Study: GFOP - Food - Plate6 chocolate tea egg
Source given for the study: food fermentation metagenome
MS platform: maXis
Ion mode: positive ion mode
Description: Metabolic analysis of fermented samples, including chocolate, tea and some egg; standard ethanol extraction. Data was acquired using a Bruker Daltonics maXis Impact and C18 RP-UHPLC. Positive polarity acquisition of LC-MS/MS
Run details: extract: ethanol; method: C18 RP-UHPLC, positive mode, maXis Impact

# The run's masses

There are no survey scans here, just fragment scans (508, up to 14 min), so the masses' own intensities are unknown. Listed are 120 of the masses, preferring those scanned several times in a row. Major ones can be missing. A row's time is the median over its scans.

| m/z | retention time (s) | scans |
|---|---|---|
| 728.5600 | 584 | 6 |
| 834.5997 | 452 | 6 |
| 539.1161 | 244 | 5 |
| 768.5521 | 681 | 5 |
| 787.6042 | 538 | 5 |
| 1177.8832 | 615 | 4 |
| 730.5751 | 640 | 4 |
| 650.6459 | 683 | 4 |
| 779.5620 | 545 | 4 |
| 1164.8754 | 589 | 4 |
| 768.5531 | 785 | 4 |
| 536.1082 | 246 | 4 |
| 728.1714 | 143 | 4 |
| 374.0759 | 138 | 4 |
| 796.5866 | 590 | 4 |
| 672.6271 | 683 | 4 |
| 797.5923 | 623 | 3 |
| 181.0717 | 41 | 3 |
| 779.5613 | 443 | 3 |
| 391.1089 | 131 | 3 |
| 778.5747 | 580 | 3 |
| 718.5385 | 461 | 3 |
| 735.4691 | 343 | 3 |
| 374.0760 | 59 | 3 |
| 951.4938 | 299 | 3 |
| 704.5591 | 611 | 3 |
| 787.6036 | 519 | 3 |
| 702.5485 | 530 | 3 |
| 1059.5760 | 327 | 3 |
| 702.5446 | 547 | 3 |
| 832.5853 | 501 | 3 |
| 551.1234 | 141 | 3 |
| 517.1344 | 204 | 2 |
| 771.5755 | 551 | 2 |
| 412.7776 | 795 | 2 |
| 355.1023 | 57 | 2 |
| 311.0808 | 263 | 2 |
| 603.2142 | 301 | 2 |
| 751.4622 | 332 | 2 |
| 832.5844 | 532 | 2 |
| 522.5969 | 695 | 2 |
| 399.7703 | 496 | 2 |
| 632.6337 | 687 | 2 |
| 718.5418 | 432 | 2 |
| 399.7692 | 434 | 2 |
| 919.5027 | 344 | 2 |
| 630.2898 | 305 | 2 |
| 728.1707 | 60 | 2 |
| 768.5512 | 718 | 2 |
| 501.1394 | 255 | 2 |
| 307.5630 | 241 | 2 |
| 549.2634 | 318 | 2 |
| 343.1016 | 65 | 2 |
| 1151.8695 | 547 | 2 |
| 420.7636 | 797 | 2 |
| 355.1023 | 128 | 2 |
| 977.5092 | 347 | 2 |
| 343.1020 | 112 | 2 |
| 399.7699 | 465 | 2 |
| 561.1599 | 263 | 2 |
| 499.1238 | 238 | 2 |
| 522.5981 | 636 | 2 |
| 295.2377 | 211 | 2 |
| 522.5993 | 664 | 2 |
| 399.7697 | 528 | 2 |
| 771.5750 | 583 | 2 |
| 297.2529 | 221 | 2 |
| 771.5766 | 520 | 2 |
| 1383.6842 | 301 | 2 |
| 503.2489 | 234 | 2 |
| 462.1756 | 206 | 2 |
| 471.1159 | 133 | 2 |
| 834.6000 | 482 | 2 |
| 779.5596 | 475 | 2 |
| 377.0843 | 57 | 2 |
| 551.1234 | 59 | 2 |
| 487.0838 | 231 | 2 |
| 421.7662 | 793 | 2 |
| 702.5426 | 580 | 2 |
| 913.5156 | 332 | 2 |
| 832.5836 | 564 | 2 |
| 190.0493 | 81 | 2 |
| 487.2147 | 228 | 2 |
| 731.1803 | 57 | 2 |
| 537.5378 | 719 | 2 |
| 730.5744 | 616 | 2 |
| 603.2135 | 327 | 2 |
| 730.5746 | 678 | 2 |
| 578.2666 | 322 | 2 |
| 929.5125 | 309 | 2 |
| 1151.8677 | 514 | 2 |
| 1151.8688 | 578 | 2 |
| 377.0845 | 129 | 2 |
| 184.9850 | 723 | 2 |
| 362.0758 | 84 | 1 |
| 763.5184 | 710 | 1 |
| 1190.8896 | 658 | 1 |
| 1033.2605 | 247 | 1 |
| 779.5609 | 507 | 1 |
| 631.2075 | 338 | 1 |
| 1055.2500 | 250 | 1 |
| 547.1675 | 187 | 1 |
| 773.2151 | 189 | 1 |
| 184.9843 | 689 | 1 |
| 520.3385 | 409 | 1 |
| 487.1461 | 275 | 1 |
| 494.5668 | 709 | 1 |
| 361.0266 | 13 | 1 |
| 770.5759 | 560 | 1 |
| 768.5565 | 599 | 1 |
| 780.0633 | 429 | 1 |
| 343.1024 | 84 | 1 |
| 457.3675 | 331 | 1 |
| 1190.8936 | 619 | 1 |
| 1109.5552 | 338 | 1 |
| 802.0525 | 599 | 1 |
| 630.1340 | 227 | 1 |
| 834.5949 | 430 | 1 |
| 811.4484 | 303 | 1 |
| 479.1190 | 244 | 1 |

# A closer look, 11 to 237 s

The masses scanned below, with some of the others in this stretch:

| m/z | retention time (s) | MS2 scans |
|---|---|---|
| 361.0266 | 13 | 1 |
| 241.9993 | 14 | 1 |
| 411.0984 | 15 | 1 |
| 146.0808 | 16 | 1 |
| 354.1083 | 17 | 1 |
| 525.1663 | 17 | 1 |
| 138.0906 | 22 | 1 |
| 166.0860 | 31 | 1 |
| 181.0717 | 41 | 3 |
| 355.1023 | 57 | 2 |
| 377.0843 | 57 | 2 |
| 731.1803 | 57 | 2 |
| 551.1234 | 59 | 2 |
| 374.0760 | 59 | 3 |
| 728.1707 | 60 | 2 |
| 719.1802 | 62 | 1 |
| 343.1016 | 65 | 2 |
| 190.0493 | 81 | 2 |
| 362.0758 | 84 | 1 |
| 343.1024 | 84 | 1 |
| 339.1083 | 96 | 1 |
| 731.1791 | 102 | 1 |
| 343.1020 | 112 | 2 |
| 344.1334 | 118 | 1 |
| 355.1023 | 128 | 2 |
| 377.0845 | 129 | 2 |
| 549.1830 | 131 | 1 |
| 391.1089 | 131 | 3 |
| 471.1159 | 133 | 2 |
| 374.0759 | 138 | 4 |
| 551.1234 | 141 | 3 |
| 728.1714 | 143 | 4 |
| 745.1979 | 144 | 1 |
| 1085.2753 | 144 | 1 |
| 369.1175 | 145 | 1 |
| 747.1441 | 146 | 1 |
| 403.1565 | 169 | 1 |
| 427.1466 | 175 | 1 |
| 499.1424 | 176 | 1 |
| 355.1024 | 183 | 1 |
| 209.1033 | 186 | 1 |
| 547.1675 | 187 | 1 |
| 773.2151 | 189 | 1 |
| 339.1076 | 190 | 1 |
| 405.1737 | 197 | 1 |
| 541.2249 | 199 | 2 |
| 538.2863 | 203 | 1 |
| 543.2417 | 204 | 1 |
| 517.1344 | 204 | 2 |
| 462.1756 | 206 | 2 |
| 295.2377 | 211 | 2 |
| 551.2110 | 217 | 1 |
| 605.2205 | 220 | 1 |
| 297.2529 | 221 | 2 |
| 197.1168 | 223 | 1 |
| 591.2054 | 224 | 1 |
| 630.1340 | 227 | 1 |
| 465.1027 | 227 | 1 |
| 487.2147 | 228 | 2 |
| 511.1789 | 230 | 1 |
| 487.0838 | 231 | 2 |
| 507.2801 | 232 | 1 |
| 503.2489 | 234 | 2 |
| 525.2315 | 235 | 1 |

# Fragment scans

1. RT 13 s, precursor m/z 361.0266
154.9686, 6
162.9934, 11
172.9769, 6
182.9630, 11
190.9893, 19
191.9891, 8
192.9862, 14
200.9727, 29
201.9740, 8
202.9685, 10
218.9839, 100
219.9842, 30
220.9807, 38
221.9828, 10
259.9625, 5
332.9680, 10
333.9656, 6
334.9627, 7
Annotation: Likely inorganic or metal-containing ion.

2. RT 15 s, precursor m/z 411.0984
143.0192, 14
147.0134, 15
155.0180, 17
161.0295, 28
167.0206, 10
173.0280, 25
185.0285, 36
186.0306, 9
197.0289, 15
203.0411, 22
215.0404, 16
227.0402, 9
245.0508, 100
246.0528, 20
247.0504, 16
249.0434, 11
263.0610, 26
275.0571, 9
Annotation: Formula candidates: C19H18F3N2O3S+ 0.43. Losses from the precursor: C6H10O5 to 249.0434.

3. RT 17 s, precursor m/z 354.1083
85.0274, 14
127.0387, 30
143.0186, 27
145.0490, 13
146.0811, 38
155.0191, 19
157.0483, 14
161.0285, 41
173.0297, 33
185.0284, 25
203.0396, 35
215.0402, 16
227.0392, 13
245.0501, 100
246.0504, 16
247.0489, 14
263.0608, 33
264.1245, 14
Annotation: By mass alone: 146.0811 C6H12NO3+, 127.0387 C6H7O3+, 85.0274 C4H5O2+.

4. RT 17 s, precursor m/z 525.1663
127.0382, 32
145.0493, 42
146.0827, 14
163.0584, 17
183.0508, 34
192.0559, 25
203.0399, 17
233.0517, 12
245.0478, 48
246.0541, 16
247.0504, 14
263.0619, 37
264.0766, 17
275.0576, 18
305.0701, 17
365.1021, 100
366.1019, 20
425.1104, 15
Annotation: Unknown.

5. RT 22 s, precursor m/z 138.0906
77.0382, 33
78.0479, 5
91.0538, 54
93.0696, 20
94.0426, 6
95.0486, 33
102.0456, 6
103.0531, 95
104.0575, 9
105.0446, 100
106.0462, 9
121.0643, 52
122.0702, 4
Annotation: The ion is C8H12NO+.
Fragment ions:
  121.0643 = C8H9O+ (NH3 lost)
  103.0531 = C8H7+ (H2O + NH3 lost)
  95.0486 = C6H7O+ (C2H5N lost)
  93.0696 = C7H9+ (CH3NO lost)
  91.0538 = C7H7+ (CH5NO lost)
  77.0382 = C6H5+ (C2H7NO lost)

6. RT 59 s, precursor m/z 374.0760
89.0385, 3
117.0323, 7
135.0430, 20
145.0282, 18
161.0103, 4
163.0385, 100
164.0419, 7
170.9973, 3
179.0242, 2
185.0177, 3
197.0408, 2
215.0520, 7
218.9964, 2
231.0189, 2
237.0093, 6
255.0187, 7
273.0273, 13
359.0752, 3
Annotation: No confident match or formula.

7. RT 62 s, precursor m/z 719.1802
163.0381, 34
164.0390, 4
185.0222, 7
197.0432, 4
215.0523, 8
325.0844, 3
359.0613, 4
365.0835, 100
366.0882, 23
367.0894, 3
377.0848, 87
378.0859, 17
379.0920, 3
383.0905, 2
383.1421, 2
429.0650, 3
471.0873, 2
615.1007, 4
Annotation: Ion C31H36NaO18+, likely [M+Na]+ of C31H36O18; structure open.
Fragment ions:
  377.0848 = C18H17O9+
  365.0835 = C15H18NaO9+
  215.0523 = C7H12NaO6+
  197.0432 = C9H9O5+
  163.0381 = C9H7O3+

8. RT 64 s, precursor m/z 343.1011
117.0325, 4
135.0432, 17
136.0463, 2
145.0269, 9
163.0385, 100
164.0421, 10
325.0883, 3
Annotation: Likely Caffeic acid hexoside, O=C(C=Cc1ccc(O)c(O)c1)OC1OC(CO)C(O)C(O)C1O or a close isomer (C15H18O9, [M+H]+).
Fragment ions:
  163.0385 = C9H7O3+
  145.0269 = C9H5O2+
  135.0432 = C8H7O2+
Candidates for C15H18O9 [M+H]+, with the chance of each:
  0.36 Caffeic acid hexoside, O=C(C=Cc1ccc(O)c(O)c1)OC1OC(CO)C(O)C(O)C1O
  0.04 Caffeic acid 3-glucoside, O=C(O)C=Cc1ccc(O)c(OC2OC(CO)C(O)C(O)C2O)c1
  0.60 not listed

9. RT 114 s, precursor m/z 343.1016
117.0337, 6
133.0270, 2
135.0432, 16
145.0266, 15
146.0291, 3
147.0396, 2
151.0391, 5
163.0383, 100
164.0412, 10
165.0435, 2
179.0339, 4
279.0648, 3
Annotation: Likely Caffeic acid hexoside, O=C(C=Cc1ccc(O)c(O)c1)OC1OC(CO)C(O)C(O)C1O or a close isomer (C15H18O9, [M+H]+).
Fragment ions:
  163.0383 = C9H7O3+
  151.0391 = C8H7O3+
  135.0432 = C8H7O2+
  117.0337 = C8H5O+
Candidates for C15H18O9 [M+H]+, with the chance of each:
  0.30 Caffeic acid hexoside, O=C(C=Cc1ccc(O)c(O)c1)OC1OC(CO)C(O)C(O)C1O
  0.04 Caffeic acid 3-glucoside, O=C(O)C=Cc1ccc(O)c(OC2OC(CO)C(O)C(O)C2O)c1
  0.66 not listed

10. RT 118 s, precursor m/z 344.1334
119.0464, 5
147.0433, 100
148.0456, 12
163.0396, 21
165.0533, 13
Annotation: Tentatively Coumaroyl Hexoside, O=C(C=Cc1ccc(O)cc1)OC1OC(CO)C(O)C(O)C1O or a related isomer (C15H18O8, [M+NH4]+).
Fragment ions:
  165.0533 = C9H9O3+
  147.0433 = C9H7O2+

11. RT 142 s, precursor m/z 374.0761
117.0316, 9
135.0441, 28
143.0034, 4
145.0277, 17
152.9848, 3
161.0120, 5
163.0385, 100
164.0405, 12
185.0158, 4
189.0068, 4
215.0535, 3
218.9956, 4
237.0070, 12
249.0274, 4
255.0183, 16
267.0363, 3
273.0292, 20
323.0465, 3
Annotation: Unknown.

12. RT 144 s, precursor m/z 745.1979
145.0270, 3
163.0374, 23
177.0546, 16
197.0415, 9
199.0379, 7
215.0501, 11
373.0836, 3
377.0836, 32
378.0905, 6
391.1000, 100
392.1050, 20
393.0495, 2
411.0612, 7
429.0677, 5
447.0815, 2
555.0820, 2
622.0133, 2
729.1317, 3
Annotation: Ion C33H38NaO18+, likely [M+Na]+ of C33H38O18; structure open.
Fragment ions:
  411.0612 = C10H19O17+
  199.0379 = C12H7O3+
  197.0415 = C7H10NaO5+
  177.0546 = C10H9O3+
  163.0374 = C9H7O3+

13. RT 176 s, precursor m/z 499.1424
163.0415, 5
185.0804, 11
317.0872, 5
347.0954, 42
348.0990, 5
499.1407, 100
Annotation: Tentative composition C20H28NaO13+.
Fragment ions:
  499.1407 = C20H28NaO13+ precursor
  347.0954 = C14H19O10+
  185.0804 = C9H13O4+

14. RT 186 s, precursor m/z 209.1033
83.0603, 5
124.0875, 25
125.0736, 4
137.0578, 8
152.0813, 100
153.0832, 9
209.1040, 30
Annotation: [M+H]+ of C9H12N4O2; best candidate, uncertain: 8-methylcaffeine, Cc1nc2c(c(=O)n(C)c(=O)n2C)n1C.
Fragment ions:
  209.1040 = C9H13N4O2+ precursor
  152.0813 = C7H10N3O+ (C2H3NO lost)
  83.0603 = C4H7N2+
Candidates for C9H12N4O2 [M+H]+, with the chance of each:
  0.65 8-methylcaffeine, Cc1nc2c(c(=O)n(C)c(=O)n2C)n1C
  0.35 not listed

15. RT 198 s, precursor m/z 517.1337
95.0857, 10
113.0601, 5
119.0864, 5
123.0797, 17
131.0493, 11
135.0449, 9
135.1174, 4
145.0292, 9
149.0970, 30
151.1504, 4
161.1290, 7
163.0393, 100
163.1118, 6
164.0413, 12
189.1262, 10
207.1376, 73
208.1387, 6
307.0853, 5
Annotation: By mass alone: 163.1118 C11H15O+, 95.0857 C7H11+.

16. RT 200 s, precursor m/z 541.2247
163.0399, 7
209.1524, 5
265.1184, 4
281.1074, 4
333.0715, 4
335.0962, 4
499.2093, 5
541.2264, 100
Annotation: The ion is C24H38NaO12+. A better scan would help confirm this.

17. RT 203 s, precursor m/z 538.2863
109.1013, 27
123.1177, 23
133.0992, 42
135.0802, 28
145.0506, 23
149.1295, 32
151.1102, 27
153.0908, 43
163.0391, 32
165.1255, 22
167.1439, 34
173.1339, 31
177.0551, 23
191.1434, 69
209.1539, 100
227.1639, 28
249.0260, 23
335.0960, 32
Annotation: The ion is C24H44NO12+.

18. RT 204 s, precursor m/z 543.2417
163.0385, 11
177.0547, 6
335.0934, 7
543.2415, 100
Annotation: Tentative composition C24H40NaO12+.
Fragment ions:
  543.2415 = C24H40NaO12+ precursor
  335.0934 = C11H20NaO10+
  177.0547 = C10H9O3+
  163.0385 = C9H7O3+

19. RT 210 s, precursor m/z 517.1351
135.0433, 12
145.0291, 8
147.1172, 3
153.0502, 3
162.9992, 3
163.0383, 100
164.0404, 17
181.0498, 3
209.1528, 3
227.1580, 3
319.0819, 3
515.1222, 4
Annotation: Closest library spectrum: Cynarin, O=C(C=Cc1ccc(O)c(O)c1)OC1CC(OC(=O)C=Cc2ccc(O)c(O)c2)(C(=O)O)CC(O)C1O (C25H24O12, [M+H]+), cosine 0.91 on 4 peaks; too weak to name it.

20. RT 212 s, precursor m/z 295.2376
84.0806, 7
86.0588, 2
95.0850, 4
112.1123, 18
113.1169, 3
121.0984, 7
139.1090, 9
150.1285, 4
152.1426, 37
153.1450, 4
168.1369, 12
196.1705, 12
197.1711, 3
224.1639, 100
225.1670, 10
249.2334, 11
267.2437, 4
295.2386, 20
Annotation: Formula candidates: C17H31N2O2+ 0.72. If right, neutral C17H30N2O2, [M+H]+. Under C17H31N2O2+: assigned ions: 224.1639 C13H22NO2+, 168.1369 C10H18NO+, 152.1426 C10H18N+, 112.1123 C7H14N+, 95.0850 C7H11+, 84.0806 C5H10N+.

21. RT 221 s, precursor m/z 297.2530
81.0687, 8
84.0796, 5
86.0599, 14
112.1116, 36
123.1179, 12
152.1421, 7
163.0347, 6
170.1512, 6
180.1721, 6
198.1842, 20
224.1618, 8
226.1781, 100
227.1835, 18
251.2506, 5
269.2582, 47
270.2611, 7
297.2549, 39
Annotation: By mass alone: 152.1421 C10H18N+, 112.1116 C7H14N+, 86.0599 C4H8NO+.

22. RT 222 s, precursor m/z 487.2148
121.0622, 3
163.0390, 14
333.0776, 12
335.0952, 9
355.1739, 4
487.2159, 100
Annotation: Ion C21H36NaO11+, likely [M+Na]+ of C21H36O11; structure open.
Fragment ions:
  487.2159 = C21H36NaO11+ precursor
  355.1739 = C18H27O7+
  335.0952 = C13H19O10+
  333.0776 = C11H18NaO10+
  163.0390 = C9H7O3+
  121.0622 = C6H10NaO+
Candidates for C21H36O11 [M+Na]+, with the chance of each:
  0.14 C=CC(C)(CCC=C(C)CO)OC1OC(COC2OCC(O)(CO)C2O)C(O)C(O)C1O
  0.08 Linalool 3,6-oxide primeveroside, C=CC1(C)CCC(C(C)(C)OC2OC(COC3OCC(O)C(O)C3O)C(O)C(O)C2O)O1
  0.07 C=CC(C)(CCC=C(C)CO)OC1OC(COC2OCC(O)C(O)C2O)C(O)C(O)C1O
  0.71 not listed

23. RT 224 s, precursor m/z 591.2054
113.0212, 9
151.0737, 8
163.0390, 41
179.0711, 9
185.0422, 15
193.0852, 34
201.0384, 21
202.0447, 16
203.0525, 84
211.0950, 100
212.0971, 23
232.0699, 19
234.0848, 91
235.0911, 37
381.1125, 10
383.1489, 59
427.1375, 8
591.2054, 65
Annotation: Tentatively Guaiacylglycerol beta-sinapyl ether 7-O-glucoside, COc1cc(C(OC2OC(CO)C(O)C(O)C2O)C(CO)Oc2c(OC)cc(C=CCO)cc2OC)ccc1O or a related isomer (C27H36O13, [M+Na]+).
Fragment ions:
  591.2054 = C27H36NaO13+ precursor
  383.1489 = C22H23O6+
  381.1125 = C16H22NaO9+
  234.0848 = C11H15NaO4+•
  232.0699 = C11H13NaO4+•
  211.0950 = C11H15O4+
  203.0525 = C6H12NaO6+
  201.0384 = C8H9O6+
  193.0852 = C11H13O3+
  185.0422 = C6H10NaO5+
  163.0390 = C9H7O3+
  113.0212 = C3H6NaO3+
Candidates for C27H36O13 [M+Na]+, with the chance of each:
  0.20 Guaiacylglycerol beta-sinapyl ether 7-O-glucoside, COc1cc(C(OC2OC(CO)C(O)C(O)C2O)C(CO)Oc2c(OC)cc(C=CCO)cc2OC)ccc1O
  0.80 not listed

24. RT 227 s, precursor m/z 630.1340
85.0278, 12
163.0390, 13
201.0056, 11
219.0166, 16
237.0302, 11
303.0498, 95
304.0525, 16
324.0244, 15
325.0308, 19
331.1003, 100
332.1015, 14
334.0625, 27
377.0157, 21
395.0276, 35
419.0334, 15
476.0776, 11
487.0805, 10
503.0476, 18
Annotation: By mass alone: 85.0278 C4H5O2+.

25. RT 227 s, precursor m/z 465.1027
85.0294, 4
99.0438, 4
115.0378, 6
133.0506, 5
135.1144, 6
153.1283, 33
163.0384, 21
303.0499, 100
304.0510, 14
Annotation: The ion is C21H21O12+.
Fragment ions:
  303.0499 = C15H11O7+
  163.0384 = C9H7O3+
  115.0378 = C5H7O3+
  99.0438 = C5H7O2+

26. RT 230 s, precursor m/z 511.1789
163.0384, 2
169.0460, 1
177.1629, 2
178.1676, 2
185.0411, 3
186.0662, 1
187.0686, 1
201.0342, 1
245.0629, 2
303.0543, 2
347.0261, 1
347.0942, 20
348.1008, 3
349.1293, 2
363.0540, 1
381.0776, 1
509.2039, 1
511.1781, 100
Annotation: Ion C22H32NaO12+, likely [M+Na]+ of C22H32O12; structure open.
Fragment ions:
  511.1781 = C22H32NaO12+ precursor
  363.0540 = C13H15O12+
  347.0942 = C12H20NaO10+
  303.0543 = C8H15O12+
  245.0629 = C8H14NaO7+
  185.0411 = C6H10NaO5+
  177.1629 = C13H21+
  169.0460 = C6H10NaO4+
  163.0384 = C9H7O3+

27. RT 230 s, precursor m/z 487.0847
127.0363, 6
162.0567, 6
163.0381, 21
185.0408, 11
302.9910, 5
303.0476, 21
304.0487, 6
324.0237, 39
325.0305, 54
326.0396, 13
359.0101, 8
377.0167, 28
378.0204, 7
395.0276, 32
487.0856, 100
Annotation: Hyperoside, O=c1c(OC2OC(CO)C(O)C(O)C2O)c(-c2ccc(O)c(O)c2)oc2cc(O)cc(O)c12 or a close isomer (C21H20O12, [M+Na]+).
Fragment ions:
  487.0856 = C21H20NaO12+ precursor
  325.0305 = C15H10NaO7+
  324.0237 = C15H9NaO7+•
  185.0408 = C6H10NaO5+
  163.0381 = C9H7O3+
  127.0363 = C4H8NaO3+
Candidates for C21H20O12 [M+Na]+, with the chance of each:
  0.40 Hyperoside, O=c1c(OC2OC(CO)C(O)C(O)C2O)c(-c2ccc(O)c(O)c2)oc2cc(O)cc(O)c12
  0.04 Spiraeoside, O=c1c(O)c(-c2ccc(OC3OC(CO)C(O)C(O)C3O)c(O)c2)oc2cc(O)cc(O)c12
  0.56 not listed

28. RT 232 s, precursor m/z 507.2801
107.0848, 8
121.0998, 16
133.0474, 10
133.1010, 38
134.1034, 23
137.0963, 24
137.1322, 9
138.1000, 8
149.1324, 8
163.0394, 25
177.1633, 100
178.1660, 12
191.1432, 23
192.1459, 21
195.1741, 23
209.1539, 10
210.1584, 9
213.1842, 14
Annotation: Ion C24H43O11+, likely [M+H]+ of C24H42O11; structure open.
Fragment ions:
  213.1842 = C13H25O2+
  195.1741 = C13H23O+
  191.1432 = C13H19O+
  177.1633 = C13H21+
  149.1324 = C11H17+
  137.1322 = C10H17+
  137.0963 = C9H13O+
  133.1010 = C10H13+
  121.0998 = C9H13+
  107.0848 = C8H11+

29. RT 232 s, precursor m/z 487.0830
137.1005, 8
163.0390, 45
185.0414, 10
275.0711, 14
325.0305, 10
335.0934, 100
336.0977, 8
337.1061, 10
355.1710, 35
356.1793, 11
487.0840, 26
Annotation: The ion is C21H20NaO12+. A better scan would help confirm this.

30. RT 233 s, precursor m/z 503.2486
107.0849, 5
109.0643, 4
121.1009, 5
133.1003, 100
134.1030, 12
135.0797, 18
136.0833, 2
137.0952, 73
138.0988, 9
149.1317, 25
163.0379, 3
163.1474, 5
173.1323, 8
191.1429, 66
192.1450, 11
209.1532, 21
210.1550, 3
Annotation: The ion is C24H39O11+.
Fragment ions:
  209.1532 = C13H21O2+
  191.1429 = C13H19O+
  173.1323 = C13H17+
  163.1474 = C12H19+
  149.1317 = C11H17+
  137.0952 = C9H13O+
  135.0797 = C9H11O+
  133.1003 = C10H13+
  121.1009 = C9H13+
  109.0643 = C7H9O+
  107.0849 = C8H11+

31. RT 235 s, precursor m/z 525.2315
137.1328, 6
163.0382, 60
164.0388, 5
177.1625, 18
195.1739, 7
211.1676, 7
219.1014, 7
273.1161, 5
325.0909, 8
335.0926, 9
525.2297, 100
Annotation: Ion C24H38NaO11+, likely [M+Na]+ of C24H38O11; structure open. A better scan would help confirm this.
Fragment ions:
  525.2297 = C24H38NaO11+ precursor
  335.0926 = C11H20NaO10+
  325.0909 = C15H17O8+
  273.1161 = C9H21O9+
  219.1014 = C13H15O3+
  211.1676 = C13H23O2+
  195.1739 = C13H23O+
  177.1625 = C13H21+
  163.0382 = C9H7O3+
  137.1328 = C10H17+
Candidates for C24H38O11 [M+Na]+, with the chance of each:
  0.18 Eriojaposide A, CC1=CC(=O)CC(C)(C)C1C=CC(C)OC1OC(COC2OCC(O)C(O)C2O)C(O)C(O)C1O
  0.06 CC(=O)C=CC1=C(C)CC(OC2OC(COC3OCC(O)(CO)C3O)C(O)C(O)C2O)CC1(C)C
  0.06 3-Oxo-alpha-ionol 9-[apiosyl-(1->6)-glucoside], CC1=CC(=O)CC(C)(C)C1C=CC(C)OC1OC(COC2OCC(O)(CO)C2O)C(O)C(O)C1O
  0.05 CC1=CC(=O)CC(C)(C)C1C=CC(C)OC1OC(COC2OC(CO)C(O)C2O)C(O)C(O)C1O
  0.65 not listed

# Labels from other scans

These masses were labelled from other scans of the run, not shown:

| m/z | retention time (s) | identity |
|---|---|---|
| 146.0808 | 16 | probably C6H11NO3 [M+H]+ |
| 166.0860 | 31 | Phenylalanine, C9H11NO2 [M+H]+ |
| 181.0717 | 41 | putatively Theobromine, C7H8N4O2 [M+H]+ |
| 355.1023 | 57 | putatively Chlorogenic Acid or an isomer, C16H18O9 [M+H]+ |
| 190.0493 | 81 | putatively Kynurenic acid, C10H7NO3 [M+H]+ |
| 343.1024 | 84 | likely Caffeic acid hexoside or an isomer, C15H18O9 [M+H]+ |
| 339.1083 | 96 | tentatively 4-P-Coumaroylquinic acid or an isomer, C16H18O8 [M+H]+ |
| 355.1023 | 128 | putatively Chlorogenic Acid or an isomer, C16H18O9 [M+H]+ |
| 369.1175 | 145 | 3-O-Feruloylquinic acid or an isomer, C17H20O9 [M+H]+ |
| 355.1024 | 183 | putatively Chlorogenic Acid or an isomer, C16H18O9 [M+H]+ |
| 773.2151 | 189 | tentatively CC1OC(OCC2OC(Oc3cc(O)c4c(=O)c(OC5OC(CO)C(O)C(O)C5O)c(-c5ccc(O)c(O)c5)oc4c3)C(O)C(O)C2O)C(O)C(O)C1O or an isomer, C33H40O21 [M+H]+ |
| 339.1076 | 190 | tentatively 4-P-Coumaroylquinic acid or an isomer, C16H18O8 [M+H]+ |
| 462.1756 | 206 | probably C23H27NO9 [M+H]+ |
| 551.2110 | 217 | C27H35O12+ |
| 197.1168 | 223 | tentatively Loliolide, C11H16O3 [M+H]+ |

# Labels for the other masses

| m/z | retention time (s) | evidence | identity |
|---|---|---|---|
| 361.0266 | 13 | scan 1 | probably an inorganic or metal-containing ion |
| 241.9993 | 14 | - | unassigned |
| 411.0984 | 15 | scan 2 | unassigned |
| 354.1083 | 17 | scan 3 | unassigned |
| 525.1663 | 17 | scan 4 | unassigned |
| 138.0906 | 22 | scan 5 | C8H12NO+ |
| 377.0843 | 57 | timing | probably [M+Na]+ of the molecule that gives 355.1023 (putatively Chlorogenic Acid or an isomer) |
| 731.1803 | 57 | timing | probably [2M+Na]+ of the molecule that gives 355.1023 (putatively Chlorogenic Acid or an isomer) |
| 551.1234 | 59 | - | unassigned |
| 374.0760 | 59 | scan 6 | unassigned |
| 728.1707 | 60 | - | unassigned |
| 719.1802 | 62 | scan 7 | probably C31H36O18 [M+Na]+ |
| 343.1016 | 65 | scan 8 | likely Caffeic acid hexoside or an isomer, C15H18O9 [M+H]+ |
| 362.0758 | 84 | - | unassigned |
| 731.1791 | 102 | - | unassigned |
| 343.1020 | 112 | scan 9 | likely Caffeic acid hexoside or an isomer, C15H18O9 [M+H]+ |
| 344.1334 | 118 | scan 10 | tentatively Coumaroyl Hexoside or an isomer, C15H18O8 [M+NH4]+ |
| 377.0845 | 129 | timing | probably [M+Na]+ of the molecule that gives 355.1023 (putatively Chlorogenic Acid or an isomer) |
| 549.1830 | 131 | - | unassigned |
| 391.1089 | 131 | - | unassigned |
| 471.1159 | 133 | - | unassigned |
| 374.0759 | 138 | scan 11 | unassigned |
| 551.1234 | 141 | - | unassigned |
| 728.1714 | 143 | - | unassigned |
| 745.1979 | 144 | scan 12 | probably C33H38O18 [M+Na]+ |
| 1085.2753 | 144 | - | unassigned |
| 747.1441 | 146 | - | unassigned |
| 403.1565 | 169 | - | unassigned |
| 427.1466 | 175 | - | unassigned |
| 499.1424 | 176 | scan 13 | tentatively C20H28NaO13+ |
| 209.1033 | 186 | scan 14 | tentatively 8-methylcaffeine, C9H12N4O2 [M+H]+ |
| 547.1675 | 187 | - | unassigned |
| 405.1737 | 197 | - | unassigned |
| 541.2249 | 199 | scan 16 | probably C24H38NaO12+ |
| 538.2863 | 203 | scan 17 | probably C24H44NO12+ |
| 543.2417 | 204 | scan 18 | tentatively C24H40NaO12+ |
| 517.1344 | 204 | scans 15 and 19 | unassigned |
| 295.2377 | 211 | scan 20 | unassigned |
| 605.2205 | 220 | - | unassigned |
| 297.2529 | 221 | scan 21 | unassigned |
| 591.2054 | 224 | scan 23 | tentatively Guaiacylglycerol beta-sinapyl ether 7-O-glucoside or an isomer, C27H36O13 [M+Na]+ |
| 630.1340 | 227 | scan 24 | unassigned |
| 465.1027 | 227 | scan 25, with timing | probably [M+H]+ of the molecule that gives 487.0838 (Hyperoside or an isomer) |
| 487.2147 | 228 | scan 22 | probably C21H36O11 [M+Na]+ |
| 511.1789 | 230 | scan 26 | probably C22H32O12 [M+Na]+ |
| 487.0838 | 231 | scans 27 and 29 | Hyperoside or an isomer, C21H20O12 [M+Na]+ |
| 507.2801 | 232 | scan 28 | probably C24H42O11 [M+H]+ |
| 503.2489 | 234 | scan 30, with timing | probably [M+H]+ of the molecule that gives 525.2315 (C24H38O11) |
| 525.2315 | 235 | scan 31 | probably C24H38O11 [M+Na]+ |

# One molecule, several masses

- At 57 s, 3 masses probably come from one molecule, putatively Chlorogenic Acid or an isomer (C16H18O9): 355.1023 [M+H]+, 377.0843 [M+Na]+ and 731.1803 [2M+Na]+.
- At 128 s, 2 masses probably come from one molecule, putatively Chlorogenic Acid or an isomer (C16H18O9): 355.1023 [M+H]+ and 377.0845 [M+Na]+.
- At 231 s, 2 masses probably come from one molecule, Hyperoside or an isomer (C21H20O12): 487.0838 [M+Na]+ and 465.1027 [M+H]+.
- At 235 s, 2 masses probably come from one molecule, C24H38O11: 525.2315 [M+Na]+ and 503.2489 [M+H]+.